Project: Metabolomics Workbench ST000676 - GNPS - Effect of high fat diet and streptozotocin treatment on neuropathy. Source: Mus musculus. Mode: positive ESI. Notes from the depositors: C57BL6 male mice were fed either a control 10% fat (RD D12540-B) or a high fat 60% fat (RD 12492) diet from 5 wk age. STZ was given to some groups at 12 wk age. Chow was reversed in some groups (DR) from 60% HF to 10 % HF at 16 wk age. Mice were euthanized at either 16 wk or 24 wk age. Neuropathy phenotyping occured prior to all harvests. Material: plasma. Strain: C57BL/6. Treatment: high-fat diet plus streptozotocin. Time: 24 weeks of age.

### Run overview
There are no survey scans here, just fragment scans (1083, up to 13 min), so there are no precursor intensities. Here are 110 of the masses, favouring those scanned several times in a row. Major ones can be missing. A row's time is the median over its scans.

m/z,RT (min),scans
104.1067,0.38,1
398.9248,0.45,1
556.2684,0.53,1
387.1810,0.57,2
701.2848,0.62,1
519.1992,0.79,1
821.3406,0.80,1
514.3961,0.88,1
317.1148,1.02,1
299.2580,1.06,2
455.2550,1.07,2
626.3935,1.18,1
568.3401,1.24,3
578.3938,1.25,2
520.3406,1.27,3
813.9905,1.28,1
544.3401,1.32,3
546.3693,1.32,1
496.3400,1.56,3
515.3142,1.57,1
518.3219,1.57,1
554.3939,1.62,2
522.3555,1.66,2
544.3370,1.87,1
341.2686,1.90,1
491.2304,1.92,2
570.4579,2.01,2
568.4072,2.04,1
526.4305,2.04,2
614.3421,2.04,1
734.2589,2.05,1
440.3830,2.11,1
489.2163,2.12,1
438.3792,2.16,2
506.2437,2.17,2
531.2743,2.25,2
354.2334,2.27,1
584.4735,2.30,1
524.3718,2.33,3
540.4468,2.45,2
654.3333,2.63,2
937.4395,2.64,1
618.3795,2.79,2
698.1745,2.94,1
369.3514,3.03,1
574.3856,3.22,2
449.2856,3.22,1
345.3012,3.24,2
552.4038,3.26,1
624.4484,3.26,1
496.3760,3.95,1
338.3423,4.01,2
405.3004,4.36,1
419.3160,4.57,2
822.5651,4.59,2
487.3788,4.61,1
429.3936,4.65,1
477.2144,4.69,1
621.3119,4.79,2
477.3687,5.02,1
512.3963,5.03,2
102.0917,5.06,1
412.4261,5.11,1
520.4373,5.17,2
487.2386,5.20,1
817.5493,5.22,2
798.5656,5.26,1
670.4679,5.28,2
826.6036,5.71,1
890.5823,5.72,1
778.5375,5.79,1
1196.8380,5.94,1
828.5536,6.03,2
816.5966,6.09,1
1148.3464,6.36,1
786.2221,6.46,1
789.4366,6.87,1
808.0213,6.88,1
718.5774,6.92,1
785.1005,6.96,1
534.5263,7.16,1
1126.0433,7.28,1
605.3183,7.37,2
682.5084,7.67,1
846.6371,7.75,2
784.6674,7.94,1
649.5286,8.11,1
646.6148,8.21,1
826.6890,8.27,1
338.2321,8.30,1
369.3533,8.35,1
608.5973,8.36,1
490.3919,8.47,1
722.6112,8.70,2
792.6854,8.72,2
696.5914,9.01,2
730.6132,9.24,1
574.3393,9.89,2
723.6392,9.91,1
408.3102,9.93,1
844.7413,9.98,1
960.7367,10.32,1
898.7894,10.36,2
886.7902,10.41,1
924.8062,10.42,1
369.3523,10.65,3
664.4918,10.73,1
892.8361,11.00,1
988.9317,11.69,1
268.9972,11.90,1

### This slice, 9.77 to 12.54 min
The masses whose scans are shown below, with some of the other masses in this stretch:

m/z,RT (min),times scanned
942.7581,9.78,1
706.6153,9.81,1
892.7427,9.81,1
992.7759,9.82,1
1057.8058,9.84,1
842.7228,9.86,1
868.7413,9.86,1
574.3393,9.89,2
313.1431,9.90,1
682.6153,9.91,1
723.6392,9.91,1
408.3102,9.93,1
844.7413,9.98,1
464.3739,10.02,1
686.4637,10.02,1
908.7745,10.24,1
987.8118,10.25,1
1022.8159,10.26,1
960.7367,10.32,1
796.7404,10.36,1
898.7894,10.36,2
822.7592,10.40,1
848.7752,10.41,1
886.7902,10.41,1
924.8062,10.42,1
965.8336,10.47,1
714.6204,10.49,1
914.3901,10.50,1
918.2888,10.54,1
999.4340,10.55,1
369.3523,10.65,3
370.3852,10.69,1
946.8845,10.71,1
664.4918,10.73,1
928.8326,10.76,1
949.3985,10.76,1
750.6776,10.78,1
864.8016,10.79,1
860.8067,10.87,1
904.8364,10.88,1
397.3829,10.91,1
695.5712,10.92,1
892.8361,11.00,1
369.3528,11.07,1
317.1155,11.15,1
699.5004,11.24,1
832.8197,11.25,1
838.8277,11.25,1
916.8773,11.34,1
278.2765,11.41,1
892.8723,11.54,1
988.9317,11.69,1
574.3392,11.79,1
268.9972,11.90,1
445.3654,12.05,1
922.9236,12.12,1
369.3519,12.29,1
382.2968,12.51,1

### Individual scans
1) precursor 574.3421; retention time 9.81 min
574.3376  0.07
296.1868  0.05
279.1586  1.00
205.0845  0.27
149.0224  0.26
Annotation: Candidate ion formulas, none certain: C29H52NO8S+, score 0.16; C32H48NO8+, score 0.12; C25H52NO13+, score 0.09.

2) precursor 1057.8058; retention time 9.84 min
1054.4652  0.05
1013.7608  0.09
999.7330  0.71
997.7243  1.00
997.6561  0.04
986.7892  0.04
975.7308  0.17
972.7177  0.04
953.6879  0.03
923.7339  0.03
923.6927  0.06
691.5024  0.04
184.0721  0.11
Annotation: Ion formula probably C69H105N2O6+. Another ion of the same compound would help confirm this.
Assigned peaks: 1013.7608: C68H101O6+ | 999.7330: C66H97NO6+• | 997.7243: C67H97O6+ | 975.7308: C67H95N2O3+ | 923.6927: C64H91O4+

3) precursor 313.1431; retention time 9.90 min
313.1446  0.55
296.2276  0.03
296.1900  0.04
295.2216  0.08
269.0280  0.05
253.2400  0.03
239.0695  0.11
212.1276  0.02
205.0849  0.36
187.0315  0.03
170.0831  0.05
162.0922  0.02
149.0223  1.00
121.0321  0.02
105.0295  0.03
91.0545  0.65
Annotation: [M+H]+ of C19H20O4; probably Benzyl butyl phthalate, CCCCOC(=O)c1ccccc1C(=O)OCc1ccccc1 or a near isomer. Likely class: Benzene and substituted derivatives.
Assigned peaks: 313.1446: precursor | 239.0695: C15H11O3+ | 205.0849: C12H13O3+ | 149.0223: C8H5O3+ | 91.0545: C7H7+

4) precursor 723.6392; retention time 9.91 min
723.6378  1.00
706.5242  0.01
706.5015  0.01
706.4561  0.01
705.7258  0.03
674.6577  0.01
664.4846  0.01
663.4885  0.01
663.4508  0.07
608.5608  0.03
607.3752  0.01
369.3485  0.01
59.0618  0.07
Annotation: Ion formula probably C47H83N2O3+. Another ion of the same compound would help confirm this.

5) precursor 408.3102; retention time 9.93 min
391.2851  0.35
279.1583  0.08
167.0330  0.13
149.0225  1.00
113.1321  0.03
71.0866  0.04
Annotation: Likely formula C24H38O4 ([M+NH4]+, ion C24H42NO4+). Likely class: Benzene and substituted derivatives.
Assigned peaks: 391.2851: C24H39O4+ | 279.1583: C16H23O4+ | 167.0330: C8H7O4+ | 149.0225: C8H5O3+

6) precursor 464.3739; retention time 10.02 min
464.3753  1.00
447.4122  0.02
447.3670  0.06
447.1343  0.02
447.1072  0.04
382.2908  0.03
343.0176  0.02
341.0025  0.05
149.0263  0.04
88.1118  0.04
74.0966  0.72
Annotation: Ion formula probably C28H50NO4+. Likely class: Steroids and steroid derivatives.
Assigned peaks: 464.3753: precursor | 88.1118: C5H14N+ | 74.0966: C4H12N+

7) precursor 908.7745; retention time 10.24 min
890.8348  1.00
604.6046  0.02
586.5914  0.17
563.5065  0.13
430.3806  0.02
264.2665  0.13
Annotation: Composition C58H102NO6+; not identified further.

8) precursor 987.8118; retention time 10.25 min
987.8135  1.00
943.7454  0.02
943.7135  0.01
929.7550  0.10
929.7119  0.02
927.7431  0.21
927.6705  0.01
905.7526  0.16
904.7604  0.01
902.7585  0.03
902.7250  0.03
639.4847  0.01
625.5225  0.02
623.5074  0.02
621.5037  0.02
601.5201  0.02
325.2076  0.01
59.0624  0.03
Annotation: A weak lead: PS O-50:2, C56H108NO9P, [M+NH4]+. A better scan would help confirm this.
Assigned peaks: 987.8135: precursor | 943.7454: C53H104N2O9P+ | 929.7550: C54H106O9P+ | 927.7431: C54H104O9P+ | 902.7585: C52H105NO8P+ | 902.7250: C51H101NO9P+ | 625.5225: C33H74N2O6P+

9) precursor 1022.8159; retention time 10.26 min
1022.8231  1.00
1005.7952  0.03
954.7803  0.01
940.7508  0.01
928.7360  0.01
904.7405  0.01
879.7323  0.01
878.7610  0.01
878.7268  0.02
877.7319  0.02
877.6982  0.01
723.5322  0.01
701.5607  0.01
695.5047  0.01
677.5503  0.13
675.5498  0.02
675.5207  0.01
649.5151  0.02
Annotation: Likely formula C67H104O6 ([M+NH4]+, ion C67H108NO6+). Likely class: Glycerolipids.
Assigned peaks: 1022.8231: precursor | 1005.7952: C67H105O6+ | 940.7508: C65H98NO3+ | 928.7360: C60H98NO6+ | 904.7405: C58H98NO6+ | 879.7323: C64H95O+ | 878.7610: C57H100NO5+ | 877.7319: C57H97O6+ | 723.5322: C49H71O4+ | 701.5607: C51H73O+ | 695.5047: C47H67O4+ | 677.5503: C45H73O4+ | 649.5151: C43H69O4+

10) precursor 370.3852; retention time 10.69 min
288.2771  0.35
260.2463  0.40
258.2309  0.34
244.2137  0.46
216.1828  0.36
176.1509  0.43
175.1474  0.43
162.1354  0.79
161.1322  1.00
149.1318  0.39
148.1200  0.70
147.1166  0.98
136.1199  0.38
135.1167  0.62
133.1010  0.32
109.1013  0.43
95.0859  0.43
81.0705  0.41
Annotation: Low-mass fragments fit 161.1322 C12H17+, 149.1318 C11H17+, 147.1166 C11H15+, 135.1167 C10H15+, 133.1010 C10H13+, 109.1013 C8H13+, 95.0859 C7H11+, 81.0705 C6H9+.

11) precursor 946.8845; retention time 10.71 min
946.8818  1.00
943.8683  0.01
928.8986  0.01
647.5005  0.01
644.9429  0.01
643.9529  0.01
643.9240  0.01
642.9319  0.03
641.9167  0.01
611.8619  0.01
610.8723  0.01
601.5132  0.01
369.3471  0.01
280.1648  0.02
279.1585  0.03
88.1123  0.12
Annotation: Ion formula probably C60H116NO6+.
Assigned peaks: 946.8818: precursor | 280.1648: C16H24O4+• | 279.1585: C16H23O4+

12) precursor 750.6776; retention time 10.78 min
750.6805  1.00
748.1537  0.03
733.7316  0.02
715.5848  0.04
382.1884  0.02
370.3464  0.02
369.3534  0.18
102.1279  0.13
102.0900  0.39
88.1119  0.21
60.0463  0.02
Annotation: Candidate ion formulas, none certain: C50H88NO3+, score 0.74. Assuming C50H88NO3+: assigned ions: 370.3464 C26H44N+, 369.3534 C27H45+.

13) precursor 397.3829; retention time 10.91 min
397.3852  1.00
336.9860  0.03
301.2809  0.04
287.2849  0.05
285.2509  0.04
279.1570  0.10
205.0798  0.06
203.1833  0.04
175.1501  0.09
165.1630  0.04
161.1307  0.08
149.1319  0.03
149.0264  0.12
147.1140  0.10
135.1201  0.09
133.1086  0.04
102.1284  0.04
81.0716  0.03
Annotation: Ion formula probably C29H49+.

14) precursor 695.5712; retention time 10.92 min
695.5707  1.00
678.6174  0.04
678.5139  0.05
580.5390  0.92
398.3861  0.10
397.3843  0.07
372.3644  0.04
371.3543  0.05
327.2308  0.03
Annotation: Ion formula probably C47H76NaO2+.

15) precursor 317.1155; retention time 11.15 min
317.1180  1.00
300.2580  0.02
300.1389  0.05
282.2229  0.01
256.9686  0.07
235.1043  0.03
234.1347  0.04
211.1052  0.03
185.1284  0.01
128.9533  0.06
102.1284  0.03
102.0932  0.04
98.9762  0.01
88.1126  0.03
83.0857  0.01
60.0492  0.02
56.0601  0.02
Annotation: Low-mass fragments fit 102.1284 C6H16N+, 88.1126 C5H14N+, 83.0857 C6H11+.

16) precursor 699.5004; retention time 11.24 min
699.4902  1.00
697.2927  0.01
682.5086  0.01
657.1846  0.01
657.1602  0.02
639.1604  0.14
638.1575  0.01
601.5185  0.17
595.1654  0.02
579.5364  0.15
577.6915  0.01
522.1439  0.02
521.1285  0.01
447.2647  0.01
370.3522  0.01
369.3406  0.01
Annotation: Ion formula probably C37H73NaO8P+. A better scan would help confirm this.

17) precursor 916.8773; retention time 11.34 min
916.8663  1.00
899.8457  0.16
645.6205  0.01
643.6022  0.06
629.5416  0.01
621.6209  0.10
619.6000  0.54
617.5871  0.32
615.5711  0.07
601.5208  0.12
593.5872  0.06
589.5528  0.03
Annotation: Ion formula probably C59H114NO5+.
Assigned peaks: 916.8663: precursor | 899.8457: C59H111O5+ | 643.6022: C43H79O3+ | 621.6209: C41H81O3+ | 619.6000: C41H79O3+ | 617.5871: C41H77O3+ | 615.5711: C41H75O3+ | 593.5872: C39H77O3+ | 589.5528: C39H73O3+

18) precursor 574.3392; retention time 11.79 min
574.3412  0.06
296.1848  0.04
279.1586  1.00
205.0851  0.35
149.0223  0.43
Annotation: [2M+NH4]+ of C16H22O4; probably Dibutyl phthalate, CCCCOC(=O)c1ccccc1C(=O)OCCCC or a near isomer. Another ion of the same compound would help confirm this.
Assigned peaks: 574.3412: precursor | 296.1848: C16H26NO4+ | 279.1586: C16H23O4+ | 205.0851: C12H13O3+ | 149.0223: C8H5O3+

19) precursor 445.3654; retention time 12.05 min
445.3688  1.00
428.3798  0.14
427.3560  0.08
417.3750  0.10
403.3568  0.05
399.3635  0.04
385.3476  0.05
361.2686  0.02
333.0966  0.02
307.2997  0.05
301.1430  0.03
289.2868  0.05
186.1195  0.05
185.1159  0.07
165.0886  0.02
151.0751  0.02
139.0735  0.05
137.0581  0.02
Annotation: Ion formula probably C29H49O3+. A better scan would help confirm this.
Assigned peaks: 445.3688: precursor | 427.3560: C29H47O2+ | 417.3750: C28H49O2+ | 403.3568: C27H47O2+ | 399.3635: C28H47O+ | 385.3476: C27H45O+ | 307.2997: C21H39O+ | 289.2868: C21H37+ | 185.1159: C10H17O3+ | 151.0751: C9H11O2+

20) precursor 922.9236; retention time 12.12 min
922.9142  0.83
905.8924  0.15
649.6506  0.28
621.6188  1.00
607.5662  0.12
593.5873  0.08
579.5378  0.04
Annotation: Ion formula probably C59H120NO5+.
Assigned peaks: 922.9142: precursor | 905.8924: C59H117O5+ | 649.6506: C43H85O3+ | 621.6188: C41H81O3+ | 593.5873: C39H77O3+

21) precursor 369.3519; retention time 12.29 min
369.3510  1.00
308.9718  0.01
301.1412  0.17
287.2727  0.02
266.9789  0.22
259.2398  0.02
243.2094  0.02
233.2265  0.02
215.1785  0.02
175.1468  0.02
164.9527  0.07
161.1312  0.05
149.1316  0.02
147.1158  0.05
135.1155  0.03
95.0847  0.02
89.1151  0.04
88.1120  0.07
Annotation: Composition C27H45+; not identified further.

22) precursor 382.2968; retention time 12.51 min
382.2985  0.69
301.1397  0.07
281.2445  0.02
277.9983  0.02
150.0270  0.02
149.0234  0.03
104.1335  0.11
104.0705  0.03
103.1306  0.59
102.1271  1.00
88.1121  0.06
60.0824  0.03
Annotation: Low-mass fragments fit 102.1271 C6H16N+, 88.1121 C5H14N+.

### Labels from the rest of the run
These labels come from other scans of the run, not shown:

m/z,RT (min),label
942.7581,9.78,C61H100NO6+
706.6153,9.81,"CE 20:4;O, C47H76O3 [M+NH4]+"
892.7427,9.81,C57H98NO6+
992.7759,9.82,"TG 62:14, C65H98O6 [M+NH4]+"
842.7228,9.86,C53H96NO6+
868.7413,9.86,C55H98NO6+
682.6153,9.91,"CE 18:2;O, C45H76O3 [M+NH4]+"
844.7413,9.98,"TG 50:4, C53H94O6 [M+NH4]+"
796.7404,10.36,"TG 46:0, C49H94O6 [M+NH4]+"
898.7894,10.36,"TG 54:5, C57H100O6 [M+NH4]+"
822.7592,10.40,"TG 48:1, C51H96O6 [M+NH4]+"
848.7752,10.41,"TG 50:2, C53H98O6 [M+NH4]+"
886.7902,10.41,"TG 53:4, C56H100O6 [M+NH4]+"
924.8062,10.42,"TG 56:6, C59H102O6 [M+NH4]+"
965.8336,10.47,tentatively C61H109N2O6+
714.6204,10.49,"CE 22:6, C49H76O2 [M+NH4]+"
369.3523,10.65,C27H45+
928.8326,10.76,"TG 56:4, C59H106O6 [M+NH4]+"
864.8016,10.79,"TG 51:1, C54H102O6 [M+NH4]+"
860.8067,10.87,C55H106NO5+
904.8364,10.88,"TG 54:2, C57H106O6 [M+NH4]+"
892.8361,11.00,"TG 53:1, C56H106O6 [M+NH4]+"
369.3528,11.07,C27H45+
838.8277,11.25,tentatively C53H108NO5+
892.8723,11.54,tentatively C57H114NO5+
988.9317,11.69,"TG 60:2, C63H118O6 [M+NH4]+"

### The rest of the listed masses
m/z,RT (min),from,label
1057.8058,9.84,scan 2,tentatively C69H105N2O6+
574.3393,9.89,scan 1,not assigned
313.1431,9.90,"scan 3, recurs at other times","likely Benzyl butyl phthalate or an isomer, C19H20O4 [M+H]+, usually a lab contaminant (perhaps background, or a peak's tail)"
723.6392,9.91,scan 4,tentatively C47H83N2O3+
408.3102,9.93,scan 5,probably C24H38O4 [M+NH4]+
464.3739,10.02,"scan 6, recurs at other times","tentatively C28H50NO4+ (perhaps background, or a peak's tail)"
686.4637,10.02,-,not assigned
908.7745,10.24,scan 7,probably C58H102NO6+
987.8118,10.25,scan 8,"tentatively PS O-50:2, C56H108NO9P [M+NH4]+"
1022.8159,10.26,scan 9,probably C67H104O6 [M+NH4]+
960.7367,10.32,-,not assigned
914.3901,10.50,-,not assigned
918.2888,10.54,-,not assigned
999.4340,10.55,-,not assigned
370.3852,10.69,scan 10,not assigned
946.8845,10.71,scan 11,tentatively C60H116NO6+
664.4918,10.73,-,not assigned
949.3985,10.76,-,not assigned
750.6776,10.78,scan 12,not assigned
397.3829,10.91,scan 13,tentatively C29H49+
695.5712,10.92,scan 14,tentatively C47H76NaO2+
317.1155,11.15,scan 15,not assigned
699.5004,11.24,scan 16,tentatively C37H73NaO8P+
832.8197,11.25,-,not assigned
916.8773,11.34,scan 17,tentatively C59H114NO5+
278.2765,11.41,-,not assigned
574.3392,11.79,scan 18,"likely Dibutyl phthalate or an isomer, C16H22O4 [2M+NH4]+, usually a lab contaminant"
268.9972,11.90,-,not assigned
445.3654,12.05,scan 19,tentatively C29H49O3+
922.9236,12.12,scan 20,tentatively C59H120NO5+
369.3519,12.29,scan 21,probably C27H45+
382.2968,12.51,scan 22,not assigned